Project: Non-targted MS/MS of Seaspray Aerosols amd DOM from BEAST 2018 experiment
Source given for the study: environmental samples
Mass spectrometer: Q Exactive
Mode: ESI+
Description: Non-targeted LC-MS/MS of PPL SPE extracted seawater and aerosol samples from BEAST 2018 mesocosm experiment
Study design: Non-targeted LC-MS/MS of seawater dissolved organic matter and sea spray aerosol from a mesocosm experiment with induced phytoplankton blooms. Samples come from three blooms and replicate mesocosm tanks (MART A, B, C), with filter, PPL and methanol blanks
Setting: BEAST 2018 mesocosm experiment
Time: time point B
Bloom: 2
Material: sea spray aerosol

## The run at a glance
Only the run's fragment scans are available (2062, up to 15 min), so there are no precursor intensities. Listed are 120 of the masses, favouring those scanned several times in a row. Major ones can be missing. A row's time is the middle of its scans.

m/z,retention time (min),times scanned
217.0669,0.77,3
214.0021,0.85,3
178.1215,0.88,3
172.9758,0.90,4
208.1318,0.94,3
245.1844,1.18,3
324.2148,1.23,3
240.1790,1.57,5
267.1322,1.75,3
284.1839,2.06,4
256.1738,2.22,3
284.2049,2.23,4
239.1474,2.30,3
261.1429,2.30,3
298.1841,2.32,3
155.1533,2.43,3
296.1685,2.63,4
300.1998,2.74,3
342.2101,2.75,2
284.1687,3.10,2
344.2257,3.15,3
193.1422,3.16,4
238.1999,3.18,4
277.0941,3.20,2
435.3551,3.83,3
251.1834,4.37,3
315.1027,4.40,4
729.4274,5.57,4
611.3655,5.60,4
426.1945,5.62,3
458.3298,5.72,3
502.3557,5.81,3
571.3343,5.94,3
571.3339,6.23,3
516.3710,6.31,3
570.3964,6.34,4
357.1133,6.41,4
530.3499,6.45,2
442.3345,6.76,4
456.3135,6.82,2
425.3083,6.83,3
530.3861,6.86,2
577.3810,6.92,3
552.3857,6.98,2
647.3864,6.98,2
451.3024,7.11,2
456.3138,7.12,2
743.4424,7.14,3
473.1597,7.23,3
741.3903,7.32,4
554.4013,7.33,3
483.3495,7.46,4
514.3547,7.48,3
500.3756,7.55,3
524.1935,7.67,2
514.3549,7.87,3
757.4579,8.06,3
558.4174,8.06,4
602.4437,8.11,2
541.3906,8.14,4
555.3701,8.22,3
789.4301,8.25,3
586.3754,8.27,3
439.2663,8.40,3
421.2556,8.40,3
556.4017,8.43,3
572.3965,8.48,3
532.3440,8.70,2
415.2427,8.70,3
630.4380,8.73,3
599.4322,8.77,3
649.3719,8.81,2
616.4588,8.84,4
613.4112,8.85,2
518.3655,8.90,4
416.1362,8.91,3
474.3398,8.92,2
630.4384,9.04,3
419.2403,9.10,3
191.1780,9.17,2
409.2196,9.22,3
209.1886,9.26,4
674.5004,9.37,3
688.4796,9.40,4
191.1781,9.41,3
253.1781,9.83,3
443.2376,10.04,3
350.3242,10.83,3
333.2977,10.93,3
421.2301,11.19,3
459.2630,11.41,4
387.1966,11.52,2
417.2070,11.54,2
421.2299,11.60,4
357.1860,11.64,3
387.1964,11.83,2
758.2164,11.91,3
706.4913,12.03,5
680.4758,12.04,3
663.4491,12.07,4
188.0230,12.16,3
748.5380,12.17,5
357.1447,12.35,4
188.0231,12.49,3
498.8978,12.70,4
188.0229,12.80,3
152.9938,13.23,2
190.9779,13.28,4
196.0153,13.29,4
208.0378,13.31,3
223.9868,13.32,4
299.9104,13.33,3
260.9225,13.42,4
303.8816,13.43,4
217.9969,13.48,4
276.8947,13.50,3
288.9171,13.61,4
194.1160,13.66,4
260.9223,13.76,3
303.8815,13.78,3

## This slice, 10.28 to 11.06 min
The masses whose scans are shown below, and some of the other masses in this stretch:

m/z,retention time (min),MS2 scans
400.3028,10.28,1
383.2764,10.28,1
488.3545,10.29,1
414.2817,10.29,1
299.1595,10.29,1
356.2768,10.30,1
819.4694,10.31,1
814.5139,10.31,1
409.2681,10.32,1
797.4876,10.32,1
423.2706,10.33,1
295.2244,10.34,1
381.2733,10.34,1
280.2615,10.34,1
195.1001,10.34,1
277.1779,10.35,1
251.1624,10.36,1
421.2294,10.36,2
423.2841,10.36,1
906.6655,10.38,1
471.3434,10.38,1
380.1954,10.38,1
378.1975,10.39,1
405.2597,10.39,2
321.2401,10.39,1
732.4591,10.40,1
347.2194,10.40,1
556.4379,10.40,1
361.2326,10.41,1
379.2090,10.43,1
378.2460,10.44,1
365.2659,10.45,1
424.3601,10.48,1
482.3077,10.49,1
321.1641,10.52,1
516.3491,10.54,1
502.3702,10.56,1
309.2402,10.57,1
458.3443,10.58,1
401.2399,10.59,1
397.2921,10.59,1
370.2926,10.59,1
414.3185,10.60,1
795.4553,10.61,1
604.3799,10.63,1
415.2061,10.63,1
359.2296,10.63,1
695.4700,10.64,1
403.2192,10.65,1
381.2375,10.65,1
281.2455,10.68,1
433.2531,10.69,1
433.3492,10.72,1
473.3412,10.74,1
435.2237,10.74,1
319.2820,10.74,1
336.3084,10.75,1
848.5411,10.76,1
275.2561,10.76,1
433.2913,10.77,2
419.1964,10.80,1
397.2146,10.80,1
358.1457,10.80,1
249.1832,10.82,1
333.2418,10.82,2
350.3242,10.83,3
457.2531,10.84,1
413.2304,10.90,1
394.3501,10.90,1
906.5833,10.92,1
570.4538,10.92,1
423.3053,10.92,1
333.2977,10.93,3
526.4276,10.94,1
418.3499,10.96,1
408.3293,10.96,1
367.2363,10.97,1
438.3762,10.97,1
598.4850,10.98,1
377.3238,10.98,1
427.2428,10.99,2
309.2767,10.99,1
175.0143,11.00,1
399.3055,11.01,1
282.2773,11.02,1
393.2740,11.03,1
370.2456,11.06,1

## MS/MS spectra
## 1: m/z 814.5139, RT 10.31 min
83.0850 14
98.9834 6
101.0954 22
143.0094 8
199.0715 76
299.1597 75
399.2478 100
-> [2M+NH4]+ of C18H39O7P, probably Tri(butoxyethyl)phosphate, CCCCOCCOP(=O)(OCCOCCCC)OCCOCCCC. Likely class: Organic phosphoric acids and derivatives. Another ion of the same compound would help confirm this.
Annotated peaks: 399.2478: C18H40O7P+; 299.1597: C12H28O6P+; 199.0715: C6H16O5P+; 143.0094: C2H8O5P+; 101.0954: C6H13O+; 98.9834: H4O4P+; 83.0850: C6H11+

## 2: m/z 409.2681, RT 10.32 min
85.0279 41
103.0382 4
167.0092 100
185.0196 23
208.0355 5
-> Tentative composition C20H42O6P+.
Annotated peaks: 185.0196: C4H10O6P+; 167.0092: C4H8O5P+; 103.0382: C4H7O3+; 85.0279: C4H5O2+

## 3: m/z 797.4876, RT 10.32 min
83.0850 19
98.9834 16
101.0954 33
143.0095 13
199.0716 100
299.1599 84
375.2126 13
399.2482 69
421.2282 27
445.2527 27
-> Elutes with scan 1, and together they fit one molecule, C18H39O7P, as [2M+NH4]+ there and [2M+H]+ here. That would make the ion C36H79O14P2+.
Annotated peaks: 445.2527: C19H42O9P+; 399.2482: C18H40O7P+; 375.2126: C15H36O8P+; 299.1599: C12H28O6P+; 199.0716: C6H16O5P+; 143.0095: C2H8O5P+; 101.0954: C6H13O+; 98.9834: H4O4P+; 83.0850: C6H11+

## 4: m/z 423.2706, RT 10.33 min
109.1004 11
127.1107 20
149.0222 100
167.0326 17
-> Tentative composition C24H39O6+.
Annotated peaks: 167.0326: C8H7O4+; 149.0222: C8H5O3+; 127.1107: C8H15O+; 109.1004: C8H13+

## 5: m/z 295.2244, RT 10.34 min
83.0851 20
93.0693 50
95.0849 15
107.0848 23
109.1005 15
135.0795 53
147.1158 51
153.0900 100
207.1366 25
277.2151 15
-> Ion formula C18H31O3+; adduct and structure open.
Annotated peaks: 277.2151: C18H29O2+; 207.1366: C13H19O2+; 153.0900: C9H13O2+; 147.1158: C11H15+; 135.0795: C9H11O+; 109.1005: C8H13+; 107.0848: C8H11+; 95.0849: C7H11+; 93.0693: C7H9+; 83.0851: C6H11+

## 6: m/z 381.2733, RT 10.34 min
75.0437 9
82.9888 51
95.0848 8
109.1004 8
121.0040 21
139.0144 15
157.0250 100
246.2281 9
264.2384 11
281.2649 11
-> Fragments with one fitting formula: 109.1004 C8H13+, 95.0848 C7H11+, 75.0437 C3H7O2+. Formula: undetermined. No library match.

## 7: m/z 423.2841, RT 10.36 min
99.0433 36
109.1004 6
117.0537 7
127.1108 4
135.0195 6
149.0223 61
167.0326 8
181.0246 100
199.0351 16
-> Tentative formulas, best first: C21H44O6P+ 0.83; C26H40NaO3+ 0.11. The first would be C21H43O6P as [M+H]+. Assuming C21H44O6P+: assigned ions: 199.0351 C5H12O6P+, 181.0246 C5H10O5P+, 135.0195 C4H8O3P+, 127.1108 C8H15O+, 117.0537 C5H9O3+, 109.1004 C8H13+, 99.0433 C5H7O2+. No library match.

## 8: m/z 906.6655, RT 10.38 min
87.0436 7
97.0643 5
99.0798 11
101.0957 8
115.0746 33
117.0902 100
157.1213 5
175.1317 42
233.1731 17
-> [M+NH4]+ of C45H92O16, probably CC(O)COC(C)COC(C)COC(C)COC(C)COC(C)COC(C)COC(C)COC(C)COC(C)COC(C)COC(C)COC(C)COC(C)COC(C)CO. Likely class: Organooxygen compounds.
Structure candidates for C45H92O16 [M+NH4]+, most likely first: 77% CC(O)COC(C)COC(C)COC(C)COC(C)COC(C)COC(C)COC(C)COC(C)COC(C)COC(C)COC(C)COC(C)COC(C)COC(C)CO; 23% not listed
Annotated peaks: 233.1731: C12H25O4+; 175.1317: C9H19O3+; 157.1213: C9H17O2+; 117.0902: C6H13O2+; 115.0746: C6H11O2+; 101.0957: C6H13O+; 99.0798: C6H11O+; 97.0643: C6H9O+; 87.0436: C4H7O2+

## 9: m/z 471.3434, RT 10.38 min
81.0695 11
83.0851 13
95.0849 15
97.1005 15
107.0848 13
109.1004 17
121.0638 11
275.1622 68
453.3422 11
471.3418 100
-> C30H47O4+; most likely C30H46O4 as [M+H]+. No structure assigned.
Annotated peaks: 471.3418: precursor; 275.1622: C17H23O3+; 121.0638: C8H9O+; 109.1004: C8H13+; 107.0848: C8H11+; 97.1005: C7H13+; 95.0849: C7H11+; 83.0851: C6H11+; 81.0695: C6H9+

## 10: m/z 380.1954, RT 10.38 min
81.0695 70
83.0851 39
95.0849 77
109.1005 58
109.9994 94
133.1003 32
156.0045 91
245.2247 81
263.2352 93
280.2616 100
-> Fragments with one fitting formula: 133.1003 C10H13+, 109.1005 C8H13+, 95.0849 C7H11+, 83.0851 C6H11+, 81.0695 C6H9+. Formula: undetermined. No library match.

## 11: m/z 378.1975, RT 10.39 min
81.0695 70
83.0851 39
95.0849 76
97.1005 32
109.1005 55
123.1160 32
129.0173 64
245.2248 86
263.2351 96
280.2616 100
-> Fragments with one fitting formula: 129.0173 C5H5O4+, 123.1160 C9H15+, 109.1005 C8H13+, 97.1005 C7H13+, 95.0849 C7H11+, 83.0851 C6H11+, 81.0695 C6H9+. Formula: undetermined. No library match.

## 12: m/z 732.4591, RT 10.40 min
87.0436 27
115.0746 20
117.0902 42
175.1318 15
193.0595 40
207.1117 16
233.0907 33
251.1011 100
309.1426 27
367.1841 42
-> Tentative formulas, best first: C36H66N3O12+ 0.77. Assuming C36H66N3O12+: assigned ions: 367.1841 C18H27N2O6+, 309.1426 C15H21N2O5+, 251.1011 C12H15N2O4+, 233.0907 C12H13N2O3+, 207.1117 C11H15N2O2+, 193.0595 C9H9N2O3+, 175.1318 C9H19O3+, 117.0902 C6H13O2+, 115.0746 C6H11O2+, 87.0436 C4H7O2+. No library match.

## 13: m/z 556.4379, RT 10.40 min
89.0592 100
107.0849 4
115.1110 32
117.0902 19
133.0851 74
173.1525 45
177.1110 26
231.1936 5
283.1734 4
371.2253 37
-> [M+NH4]+ of C28H58O9; probably Octaethylene glycol monododecyl ether, CCCCCCCCCCCCOCCOCCOCCOCCOCCOCCOCCOCCO or a near isomer. Likely class: Organooxygen compounds.
Annotated peaks: 371.2253: C16H35O9+; 283.1734: C12H27O7+; 231.1936: C13H27O3+; 177.1110: C8H17O4+; 173.1525: C10H21O2+; 133.0851: C6H13O3+; 117.0902: C6H13O2+; 115.1110: C7H15O+; 107.0849: C8H11+; 89.0592: C4H9O2+

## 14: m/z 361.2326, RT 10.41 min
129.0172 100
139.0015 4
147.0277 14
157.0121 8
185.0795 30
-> C20H34NaO4+; most likely C20H34O4 as [M+Na]+. No structure assigned. Another ion of the same compound would help confirm this.
Annotated peaks: 185.0795: C9H13O4+; 129.0172: C5H5O4+

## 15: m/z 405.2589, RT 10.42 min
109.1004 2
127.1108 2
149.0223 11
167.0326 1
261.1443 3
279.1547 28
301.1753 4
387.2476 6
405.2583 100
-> Tentative composition C22H38NaO5+. Another ion of the same compound would help confirm this.
Annotated peaks: 405.2583: precursor; 387.2476: C22H36NaO4+; 301.1753: C17H26NaO3+; 279.1547: C14H24NaO4+; 261.1443: C14H22NaO3+; 167.0326: C8H7O4+; 149.0223: C8H5O3+; 127.1108: C8H15O+; 109.1004: C8H13+

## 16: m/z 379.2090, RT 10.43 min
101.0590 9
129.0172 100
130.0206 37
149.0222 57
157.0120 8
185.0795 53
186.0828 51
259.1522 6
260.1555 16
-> Fragments with one fitting formula: 157.0120 C6H5O5+, 129.0172 C5H5O4+, 101.0590 C5H9O2+. Tentative formulas, best first: C21H31O6+ 0.48. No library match.

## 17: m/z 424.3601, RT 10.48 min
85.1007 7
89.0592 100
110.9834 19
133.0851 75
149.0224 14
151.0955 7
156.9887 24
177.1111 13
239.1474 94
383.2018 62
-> [M+NH4]+ of C22H46O6; probably Laureth-5, CCCCCCCCCCCCOCCOCCOCCOCCOCCO or a near isomer. Likely class: Organooxygen compounds.
Structure candidates for C22H46O6 [M+NH4]+, most likely first: 46% Laureth-5, CCCCCCCCCCCCOCCOCCOCCOCCOCCO; 3% CCCCCCC(C)CCCCOCCOCCOCCOCCOCCO; 51% not listed
Annotated peaks: 239.1474: C10H23O6+; 151.0955: C6H15O4+; 85.1007: C6H13+

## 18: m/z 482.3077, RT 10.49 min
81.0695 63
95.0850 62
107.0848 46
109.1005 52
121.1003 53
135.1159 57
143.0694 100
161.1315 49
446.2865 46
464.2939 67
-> Tentative composition C26H44NO7+.
Annotated peaks: 446.2865: C26H40NO5+; 161.1315: C12H17+; 143.0694: C7H11O3+; 135.1159: C10H15+; 121.1003: C9H13+; 109.1005: C8H13+; 107.0848: C8H11+; 95.0850: C7H11+; 81.0695: C6H9+

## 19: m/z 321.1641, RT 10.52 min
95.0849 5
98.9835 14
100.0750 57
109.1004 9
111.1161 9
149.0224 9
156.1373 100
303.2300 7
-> Tentative composition C13H25N2O7+. This spectrum alone may not be enough to confirm it.
Annotated peaks: 156.1373: C9H18NO+; 149.0224: C8H5O3+; 111.1161: C8H15+; 109.1004: C8H13+; 100.0750: C5H10NO+; 95.0849: C7H11+

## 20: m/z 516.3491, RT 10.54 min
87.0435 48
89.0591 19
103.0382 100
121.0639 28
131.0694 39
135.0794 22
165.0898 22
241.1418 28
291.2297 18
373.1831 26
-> [M+NH4]+ of C27H46O8; a weak lead is CCCCCCCCCc1ccc(OCCOCCOCCOCCOCCOCC(=O)O)cc1 or something close to it.
Structure candidates for C27H46O8 [M+NH4]+, most likely first: 42% CCCCCCCCCc1ccc(OCCOCCOCCOCCOCCOCC(=O)O)cc1; 8% CCC(C)CCC(CC)c1ccc(OCCOCCOCCOCCOCCOCC(=O)O)cc1; 50% not listed
Annotated peaks: 373.1831: C18H29O8+; 291.2297: C19H31O2+; 241.1418: C13H21O4+; 165.0898: C10H13O2+; 135.0794: C9H11O+; 131.0694: C6H11O3+; 121.0639: C8H9O+; 103.0382: C4H7O3+; 87.0435: C4H7O2+

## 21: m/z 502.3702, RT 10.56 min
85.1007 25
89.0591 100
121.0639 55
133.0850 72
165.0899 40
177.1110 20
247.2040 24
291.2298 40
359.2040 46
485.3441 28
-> C27H52NO7+; most likely C27H48O7 as [M+NH4]+. No structure assigned. Likely class: Benzene and substituted derivatives.
Structure candidates for C27H48O7 [M+NH4]+, most likely first: 21% CCCCCCC(C)(C)c1ccc(OCCOCCOCCOCCOCCOCCO)cc1; 14% CCCCCCCCCc1ccc(OCCOCCOCCOCCOCCOCCO)cc1; 65% not listed
Annotated peaks: 485.3441: C27H49O7+; 359.2040: C18H31O7+; 247.2040: C17H27O+; 165.0899: C10H13O2+; 121.0639: C8H9O+; 85.1007: C6H13+

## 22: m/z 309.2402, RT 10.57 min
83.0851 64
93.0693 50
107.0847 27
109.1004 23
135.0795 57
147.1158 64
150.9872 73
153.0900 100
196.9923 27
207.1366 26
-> C19H33O3+; most likely C19H32O3 as [M+H]+. No structure assigned.
Annotated peaks: 207.1366: C13H19O2+; 153.0900: C9H13O2+; 147.1158: C11H15+; 135.0795: C9H11O+; 109.1004: C8H13+; 107.0847: C8H11+; 93.0693: C7H9+; 83.0851: C6H11+

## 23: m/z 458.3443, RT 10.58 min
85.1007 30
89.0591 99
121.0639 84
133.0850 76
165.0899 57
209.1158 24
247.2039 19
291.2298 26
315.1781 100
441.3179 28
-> C25H48NO6+; most likely C25H44O6 as [M+NH4]+. No structure assigned. Likely class: Benzene and substituted derivatives.
Structure candidates for C25H44O6 [M+NH4]+, most likely first: 28% CCCCCCC(C)(C)c1ccc(OCCOCCOCCOCCOCCO)cc1; 14% CCCCCCCCCc1ccc(OCCOCCOCCOCCOCCO)cc1; 58% not listed
Annotated peaks: 441.3179: C25H45O6+; 315.1781: C16H27O6+; 247.2039: C17H27O+; 209.1158: C12H17O3+; 165.0899: C10H13O2+; 121.0639: C8H9O+; 85.1007: C6H13+

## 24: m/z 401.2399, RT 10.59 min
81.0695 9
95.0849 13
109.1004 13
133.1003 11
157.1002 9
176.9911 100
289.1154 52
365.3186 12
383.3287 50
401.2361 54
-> Fragments with one fitting formula: 157.1002 C12H13+, 133.1003 C10H13+, 109.1004 C8H13+, 95.0849 C7H11+, 81.0695 C6H9+. Formula: undetermined. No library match.

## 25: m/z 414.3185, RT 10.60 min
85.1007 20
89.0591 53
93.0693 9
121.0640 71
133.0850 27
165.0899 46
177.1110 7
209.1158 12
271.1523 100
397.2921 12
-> C23H44NO5+; most likely C23H40O5 as [M+NH4]+. No structure assigned.
Annotated peaks: 397.2921: C23H41O5+; 271.1523: C14H23O5+; 209.1158: C12H17O3+; 165.0899: C10H13O2+; 121.0640: C8H9O+; 93.0693: C7H9+; 85.1007: C6H13+

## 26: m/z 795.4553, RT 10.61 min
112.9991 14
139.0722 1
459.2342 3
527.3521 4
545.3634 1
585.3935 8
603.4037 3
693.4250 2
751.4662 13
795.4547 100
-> Losses from the precursor: CO2 to 751.4662. Formula: undetermined. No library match.

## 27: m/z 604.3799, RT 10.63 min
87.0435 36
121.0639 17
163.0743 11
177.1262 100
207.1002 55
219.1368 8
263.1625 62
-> [M+NH4]+ of C34H50O8, probably Cc1cc(CCC(=O)OCCOCCOCCOC(=O)CCc2cc(C)c(O)c(C(C)(C)C)c2)cc(C(C)(C)C)c1O. Likely class: Benzene and substituted derivatives.
Structure candidates for C34H50O8 [M+NH4]+, most likely first: 85% Cc1cc(CCC(=O)OCCOCCOCCOC(=O)CCc2cc(C)c(O)c(C(C)(C)C)c2)cc(C(C)(C)C)c1O; 15% not listed
Annotated peaks: 263.1625: C16H23O3+; 219.1368: C14H19O2+; 207.1002: C12H15O3+; 177.1262: C12H17O+; 163.0743: C10H11O2+; 121.0639: C8H9O+; 87.0435: C4H7O2+

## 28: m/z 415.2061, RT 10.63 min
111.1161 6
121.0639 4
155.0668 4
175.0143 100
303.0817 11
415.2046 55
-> C22H32NaO6+; most likely C22H32O6 as [M+Na]+. No structure assigned.
Annotated peaks: 415.2046: precursor; 303.0817: C14H16NaO6+; 155.0668: C6H12NaO3+; 121.0639: C8H9O+; 111.1161: C8H15+

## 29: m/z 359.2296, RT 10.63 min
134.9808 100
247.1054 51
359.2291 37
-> C17H37NaO4P+; most likely C17H37O4P as [M+Na]+. No structure assigned.
Structure candidates for C17H37O4P [M+Na]+, most likely first: 24% dioctoxyphosphorylmethanol, CCCCCCCCOP(=O)(CO)OCCCCCCCC; 3% methyl dioctyl phosphate, CCCCCCCCOP(=O)(OC)OCCCCCCCC; 73% not listed
Annotated peaks: 359.2291: precursor; 247.1054: C9H21NaO4P+; 134.9808: CH5NaO4P+

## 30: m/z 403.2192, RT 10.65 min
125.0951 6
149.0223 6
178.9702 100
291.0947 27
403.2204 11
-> Tentative composition C18H37NaO6P+.
Structure candidates for C18H37O6P [M+Na]+, most likely first: 34% 2-[bis(2-ethylhexoxy)phosphoryloxy]acetic acid, CCCCC(CC)COP(=O)(OCC(=O)O)OCC(CC)CCCC; 66% not listed
Annotated peaks: 403.2204: precursor; 291.0947: C10H21NaO6P+; 178.9702: C2H5NaO6P+; 125.0951: C8H13O+

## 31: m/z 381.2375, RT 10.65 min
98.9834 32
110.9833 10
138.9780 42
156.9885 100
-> C18H38O6P+; most likely C18H37O6P as [M+H]+. No structure assigned.
Structure candidates for C18H37O6P [M+H]+, most likely first: 8% CCCCCCCCCCCCCCCCOC(=O)COP(=O)(O)O (in silico); 3% 2-[hexadecoxy(hydroxy)phosphoryl]oxyacetic acid, CCCCCCCCCCCCCCCCOP(=O)(O)OCC(=O)O; 89% not listed
Annotated peaks: 156.9885: C2H6O6P+; 138.9780: C2H4O5P+; 110.9833: CH4O4P+; 98.9834: H4O4P+

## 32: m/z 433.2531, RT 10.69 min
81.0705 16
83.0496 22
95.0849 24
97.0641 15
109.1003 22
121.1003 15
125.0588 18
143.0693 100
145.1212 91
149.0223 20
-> C23H38NaO6+; most likely C23H38O6 as [M+Na]+. No structure assigned. Another ion of the same compound would help confirm this.
Annotated peaks: 149.0223: C8H5O3+; 145.1212: C8H17O2+; 143.0693: C7H11O3+; 125.0588: C7H9O2+; 121.1003: C9H13+; 109.1003: C8H13+; 97.0641: C6H9O+; 95.0849: C7H11+

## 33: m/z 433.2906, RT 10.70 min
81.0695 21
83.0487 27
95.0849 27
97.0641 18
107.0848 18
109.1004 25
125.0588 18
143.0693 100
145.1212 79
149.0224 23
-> Fragments with one fitting formula: 145.1212 C8H17O2+, 143.0693 C7H11O3+, 125.0588 C7H9O2+, 109.1004 C8H13+, 107.0848 C8H11+, 97.0641 C6H9O+, 95.0849 C7H11+, 83.0487 C5H7O+, 81.0695 C6H9+. Tentative formulas, best first: C26H41O5+ 0.48. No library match. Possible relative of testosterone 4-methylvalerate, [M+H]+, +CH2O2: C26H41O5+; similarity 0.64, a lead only.

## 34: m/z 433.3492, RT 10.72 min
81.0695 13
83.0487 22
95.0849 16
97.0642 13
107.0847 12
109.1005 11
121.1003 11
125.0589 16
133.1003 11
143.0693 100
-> Tentative composition C24H49O6+. Another ion of the same compound would help confirm this.
Annotated peaks: 143.0693: C7H11O3+; 133.1003: C10H13+; 125.0589: C7H9O2+; 121.1003: C9H13+; 109.1005: C8H13+; 107.0847: C8H11+; 97.0642: C6H9O+; 95.0849: C7H11+; 83.0487: C5H7O+; 81.0695: C6H9+

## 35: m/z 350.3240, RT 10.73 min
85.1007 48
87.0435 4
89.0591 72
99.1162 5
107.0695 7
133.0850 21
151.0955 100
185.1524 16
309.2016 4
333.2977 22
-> [M+NH4]+ of C19H40O4; a weak lead is 2-[2-(2-tridecoxyethoxy)ethoxy]ethanol, CCCCCCCCCCCCCOCCOCCOCCO or something close to it. Likely class: Organooxygen compounds.
Annotated peaks: 333.2977: C19H41O4+; 185.1524: C11H21O2+; 151.0955: C6H15O4+; 107.0695: C4H11O3+; 99.1162: C7H15+; 87.0435: C4H7O2+; 85.1007: C6H13+

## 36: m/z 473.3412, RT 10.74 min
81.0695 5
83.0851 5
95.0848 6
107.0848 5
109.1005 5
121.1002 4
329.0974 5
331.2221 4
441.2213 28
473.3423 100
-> C24H50NaO7+; most likely C24H50O7 as [M+Na]+. No structure assigned. Another ion of the same compound would help confirm this.
Annotated peaks: 473.3423: precursor; 121.1002: C9H13+; 109.1005: C8H13+; 107.0848: C8H11+; 95.0848: C7H11+; 83.0851: C6H11+; 81.0695: C6H9+

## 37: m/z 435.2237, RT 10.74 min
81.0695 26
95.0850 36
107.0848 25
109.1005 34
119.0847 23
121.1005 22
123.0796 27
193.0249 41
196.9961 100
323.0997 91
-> Fragments with one fitting formula: 123.0796 C8H11O+, 121.1005 C9H13+, 119.0847 C9H11+, 109.1005 C8H13+, 107.0848 C8H11+, 95.0850 C7H11+, 81.0695 C6H9+. Formula: undetermined. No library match.

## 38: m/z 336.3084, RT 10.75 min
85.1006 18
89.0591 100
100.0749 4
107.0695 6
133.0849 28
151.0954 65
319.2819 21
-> [M+NH4]+ of C18H38O4; probably Triethylene Glycol Monododecyl Ether, CCCCCCCCCCCCOCCOCCOCCO or a near isomer. Likely class: Organooxygen compounds.
Annotated peaks: 319.2819: C18H39O4+; 151.0954: C6H15O4+; 107.0695: C4H11O3+; 85.1006: C6H13+

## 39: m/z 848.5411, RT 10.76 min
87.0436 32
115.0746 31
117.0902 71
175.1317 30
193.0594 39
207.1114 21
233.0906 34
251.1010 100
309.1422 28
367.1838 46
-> Fragments with one fitting formula: 117.0902 C6H13O2+, 115.0746 C6H11O2+, 87.0436 C4H7O2+. Formula: undetermined. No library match.

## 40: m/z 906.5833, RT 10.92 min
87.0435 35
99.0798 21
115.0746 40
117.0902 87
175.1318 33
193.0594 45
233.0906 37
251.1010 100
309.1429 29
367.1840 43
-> Fragments with one fitting formula: 117.0902 C6H13O2+, 115.0746 C6H11O2+, 99.0798 C6H11O+, 87.0435 C4H7O2+. Formula: undetermined. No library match.

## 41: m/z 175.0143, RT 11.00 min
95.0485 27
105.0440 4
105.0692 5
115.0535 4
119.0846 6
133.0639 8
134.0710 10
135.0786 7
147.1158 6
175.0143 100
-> [M+H]+ of C6H7O4P; a weak lead is Phenylphosphoric acid, O=P(O)(O)Oc1ccccc1 or something close to it.

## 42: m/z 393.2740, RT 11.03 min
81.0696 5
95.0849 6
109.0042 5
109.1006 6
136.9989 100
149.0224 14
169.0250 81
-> Fragments with one fitting formula: 109.1006 C8H13+, 95.0849 C7H11+, 81.0696 C6H9+. Tentative formulas, best first: C20H42O5P+ 0.24. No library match.

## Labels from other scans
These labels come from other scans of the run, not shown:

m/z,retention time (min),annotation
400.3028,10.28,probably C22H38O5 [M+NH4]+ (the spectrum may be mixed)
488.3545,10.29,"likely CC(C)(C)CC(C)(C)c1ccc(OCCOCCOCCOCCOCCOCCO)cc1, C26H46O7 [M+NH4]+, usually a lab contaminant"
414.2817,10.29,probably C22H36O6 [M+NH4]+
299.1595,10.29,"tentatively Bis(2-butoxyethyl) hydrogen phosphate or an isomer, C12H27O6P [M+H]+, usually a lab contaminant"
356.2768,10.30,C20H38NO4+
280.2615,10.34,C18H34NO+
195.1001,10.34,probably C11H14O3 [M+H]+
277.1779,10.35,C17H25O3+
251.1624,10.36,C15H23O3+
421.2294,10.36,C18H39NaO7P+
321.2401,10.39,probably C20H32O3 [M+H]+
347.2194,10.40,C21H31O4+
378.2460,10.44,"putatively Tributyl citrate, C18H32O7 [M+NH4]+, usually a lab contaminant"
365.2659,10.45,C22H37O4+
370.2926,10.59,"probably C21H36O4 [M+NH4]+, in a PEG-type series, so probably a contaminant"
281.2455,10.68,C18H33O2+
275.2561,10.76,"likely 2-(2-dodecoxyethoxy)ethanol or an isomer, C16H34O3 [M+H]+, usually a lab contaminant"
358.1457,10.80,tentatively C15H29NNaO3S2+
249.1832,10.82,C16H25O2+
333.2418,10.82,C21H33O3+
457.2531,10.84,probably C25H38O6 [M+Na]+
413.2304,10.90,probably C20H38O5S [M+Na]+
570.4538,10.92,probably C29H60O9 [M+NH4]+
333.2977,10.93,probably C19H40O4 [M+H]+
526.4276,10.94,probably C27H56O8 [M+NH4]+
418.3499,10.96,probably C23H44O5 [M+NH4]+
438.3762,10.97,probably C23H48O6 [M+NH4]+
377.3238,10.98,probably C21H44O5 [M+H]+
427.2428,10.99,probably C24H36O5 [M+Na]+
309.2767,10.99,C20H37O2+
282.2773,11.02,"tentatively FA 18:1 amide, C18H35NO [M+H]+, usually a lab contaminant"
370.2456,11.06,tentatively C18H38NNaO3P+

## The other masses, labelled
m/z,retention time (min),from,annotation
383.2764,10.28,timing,probably [M+H]+ of the molecule that gives 400.3028 (C22H38O5)
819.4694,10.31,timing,"probably [2M+Na]+ of the molecule that gives 814.5139 (likely Tri(butoxyethyl)phosphate), usually a lab contaminant"
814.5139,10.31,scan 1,"likely Tri(butoxyethyl)phosphate, C18H39O7P [2M+NH4]+, usually a lab contaminant"
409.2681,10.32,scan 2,tentatively C20H42O6P+
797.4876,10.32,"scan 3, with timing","probably [2M+H]+ of the molecule that gives 814.5139 (likely Tri(butoxyethyl)phosphate), usually a lab contaminant"
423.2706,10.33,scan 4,tentatively C24H39O6+
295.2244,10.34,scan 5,C18H31O3+
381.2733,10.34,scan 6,unlabelled
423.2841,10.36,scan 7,unlabelled
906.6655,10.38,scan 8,"likely CC(O)COC(C)COC(C)COC(C)COC(C)COC(C)COC(C)COC(C)COC(C)COC(C)COC(C)COC(C)COC(C)COC(C)COC(C)CO, C45H92O16 [M+NH4]+, usually a lab contaminant"
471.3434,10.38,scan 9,probably C30H46O4 [M+H]+
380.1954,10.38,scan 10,unlabelled
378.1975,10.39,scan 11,unlabelled
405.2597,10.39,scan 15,tentatively C22H38NaO5+
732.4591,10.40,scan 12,unlabelled
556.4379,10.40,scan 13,"likely Octaethylene glycol monododecyl ether or an isomer, C28H58O9 [M+NH4]+, usually a lab contaminant"
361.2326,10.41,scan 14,probably C20H34O4 [M+Na]+
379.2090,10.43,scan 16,unlabelled
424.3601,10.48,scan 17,"likely Laureth-5 or an isomer, C22H46O6 [M+NH4]+, usually a lab contaminant"
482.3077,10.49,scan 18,tentatively C26H44NO7+
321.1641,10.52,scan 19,tentatively C13H25N2O7+
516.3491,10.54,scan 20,"tentatively CCCCCCCCCc1ccc(OCCOCCOCCOCCOCCOCC(=O)O)cc1 or an isomer, C27H46O8 [M+NH4]+, usually a lab contaminant"
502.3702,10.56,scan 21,"probably C27H48O7 [M+NH4]+, in a PEG-type series, so probably a contaminant"
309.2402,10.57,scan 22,probably C19H32O3 [M+H]+
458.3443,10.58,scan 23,"probably C25H44O6 [M+NH4]+, in a PEG-type series, so probably a contaminant"
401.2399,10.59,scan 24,unlabelled
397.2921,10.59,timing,"probably [M+H]+ of the molecule that gives 414.3185 (C23H40O5), in a PEG-type series, so probably a contaminant"
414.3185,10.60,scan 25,"probably C23H40O5 [M+NH4]+, in a PEG-type series, so probably a contaminant"
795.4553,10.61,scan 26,unlabelled
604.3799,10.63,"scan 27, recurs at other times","likely Cc1cc(CCC(=O)OCCOCCOCCOC(=O)CCc2cc(C)c(O)c(C(C)(C)C)c2)cc(C(C)(C)C)c1O, C34H50O8 [M+NH4]+, usually a lab contaminant (perhaps background, or a peak's tail)"
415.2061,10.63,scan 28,probably C22H32O6 [M+Na]+
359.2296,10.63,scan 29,probably C17H37O4P [M+Na]+
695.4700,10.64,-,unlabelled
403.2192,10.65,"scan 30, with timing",probably [M+Na]+ of the molecule that gives 381.2375 (C18H37O6P)
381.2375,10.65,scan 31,probably C18H37O6P [M+H]+
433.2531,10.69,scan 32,probably C23H38O6 [M+Na]+
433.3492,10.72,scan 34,tentatively C24H49O6+
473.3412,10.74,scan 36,probably C24H50O7 [M+Na]+
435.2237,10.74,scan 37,unlabelled
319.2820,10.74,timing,"probably [M+H]+ of the molecule that gives 336.3084 (likely Triethylene Glycol Monododecyl Ether or an isomer), usually a lab contaminant"
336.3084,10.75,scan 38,"likely Triethylene Glycol Monododecyl Ether or an isomer, C18H38O4 [M+NH4]+, usually a lab contaminant"
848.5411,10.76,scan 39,unlabelled
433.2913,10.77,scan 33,unlabelled
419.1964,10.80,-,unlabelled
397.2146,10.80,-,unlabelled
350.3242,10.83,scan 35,"tentatively 2-[2-(2-tridecoxyethoxy)ethoxy]ethanol or an isomer, C19H40O4 [M+NH4]+, usually a lab contaminant"
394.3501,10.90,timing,probably [M+NH4]+ of the molecule that gives 377.3238 (C21H44O5)
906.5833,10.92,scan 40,unlabelled
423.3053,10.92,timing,probably [M+Na]+ of the molecule that gives 418.3499 (C23H44O5)
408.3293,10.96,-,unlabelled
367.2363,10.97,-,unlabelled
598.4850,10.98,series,"likely a PEG-type polymer or detergent, one of a series 44.026 Da apart in neutral mass"
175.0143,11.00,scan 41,"tentatively Phenylphosphoric acid or an isomer, C6H7O4P [M+H]+"
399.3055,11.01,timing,probably [M+Na]+ of the molecule that gives 377.3238 (C21H44O5)
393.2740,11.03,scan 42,unlabelled

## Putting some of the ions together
- At 10.28 min, 2 masses probably come from one molecule, C22H38O5: 400.3028 [M+NH4]+ and 383.2764 [M+H]+.
- At 10.31 min, 3 masses probably come from one molecule, likely Tri(butoxyethyl)phosphate (C18H39O7P), usually a lab contaminant: 814.5139 [2M+NH4]+, 797.4876 [2M+H]+ and 819.4694 [2M+Na]+.
- At 10.60 min, 2 masses probably come from one molecule, C23H40O5, in a PEG-type series, so probably a contaminant: 414.3185 [M+NH4]+ and 397.2921 [M+H]+.
- At 10.65 min, 2 masses probably come from one molecule, C18H37O6P: 381.2375 [M+H]+ and 403.2192 [M+Na]+.
- At 10.75 min, 2 masses probably come from one molecule, likely Triethylene Glycol Monododecyl Ether or an isomer (C18H38O4), usually a lab contaminant: 336.3084 [M+NH4]+ and 319.2820 [M+H]+.
- At 10.96 min, 2 masses probably come from one molecule, C23H44O5: 418.3499 [M+NH4]+ and 423.3053 [M+Na]+.
- At 10.98 min, 3 masses probably come from one molecule, C21H44O5: 377.3238 [M+H]+, 399.3055 [M+Na]+ and 394.3501 [M+NH4]+.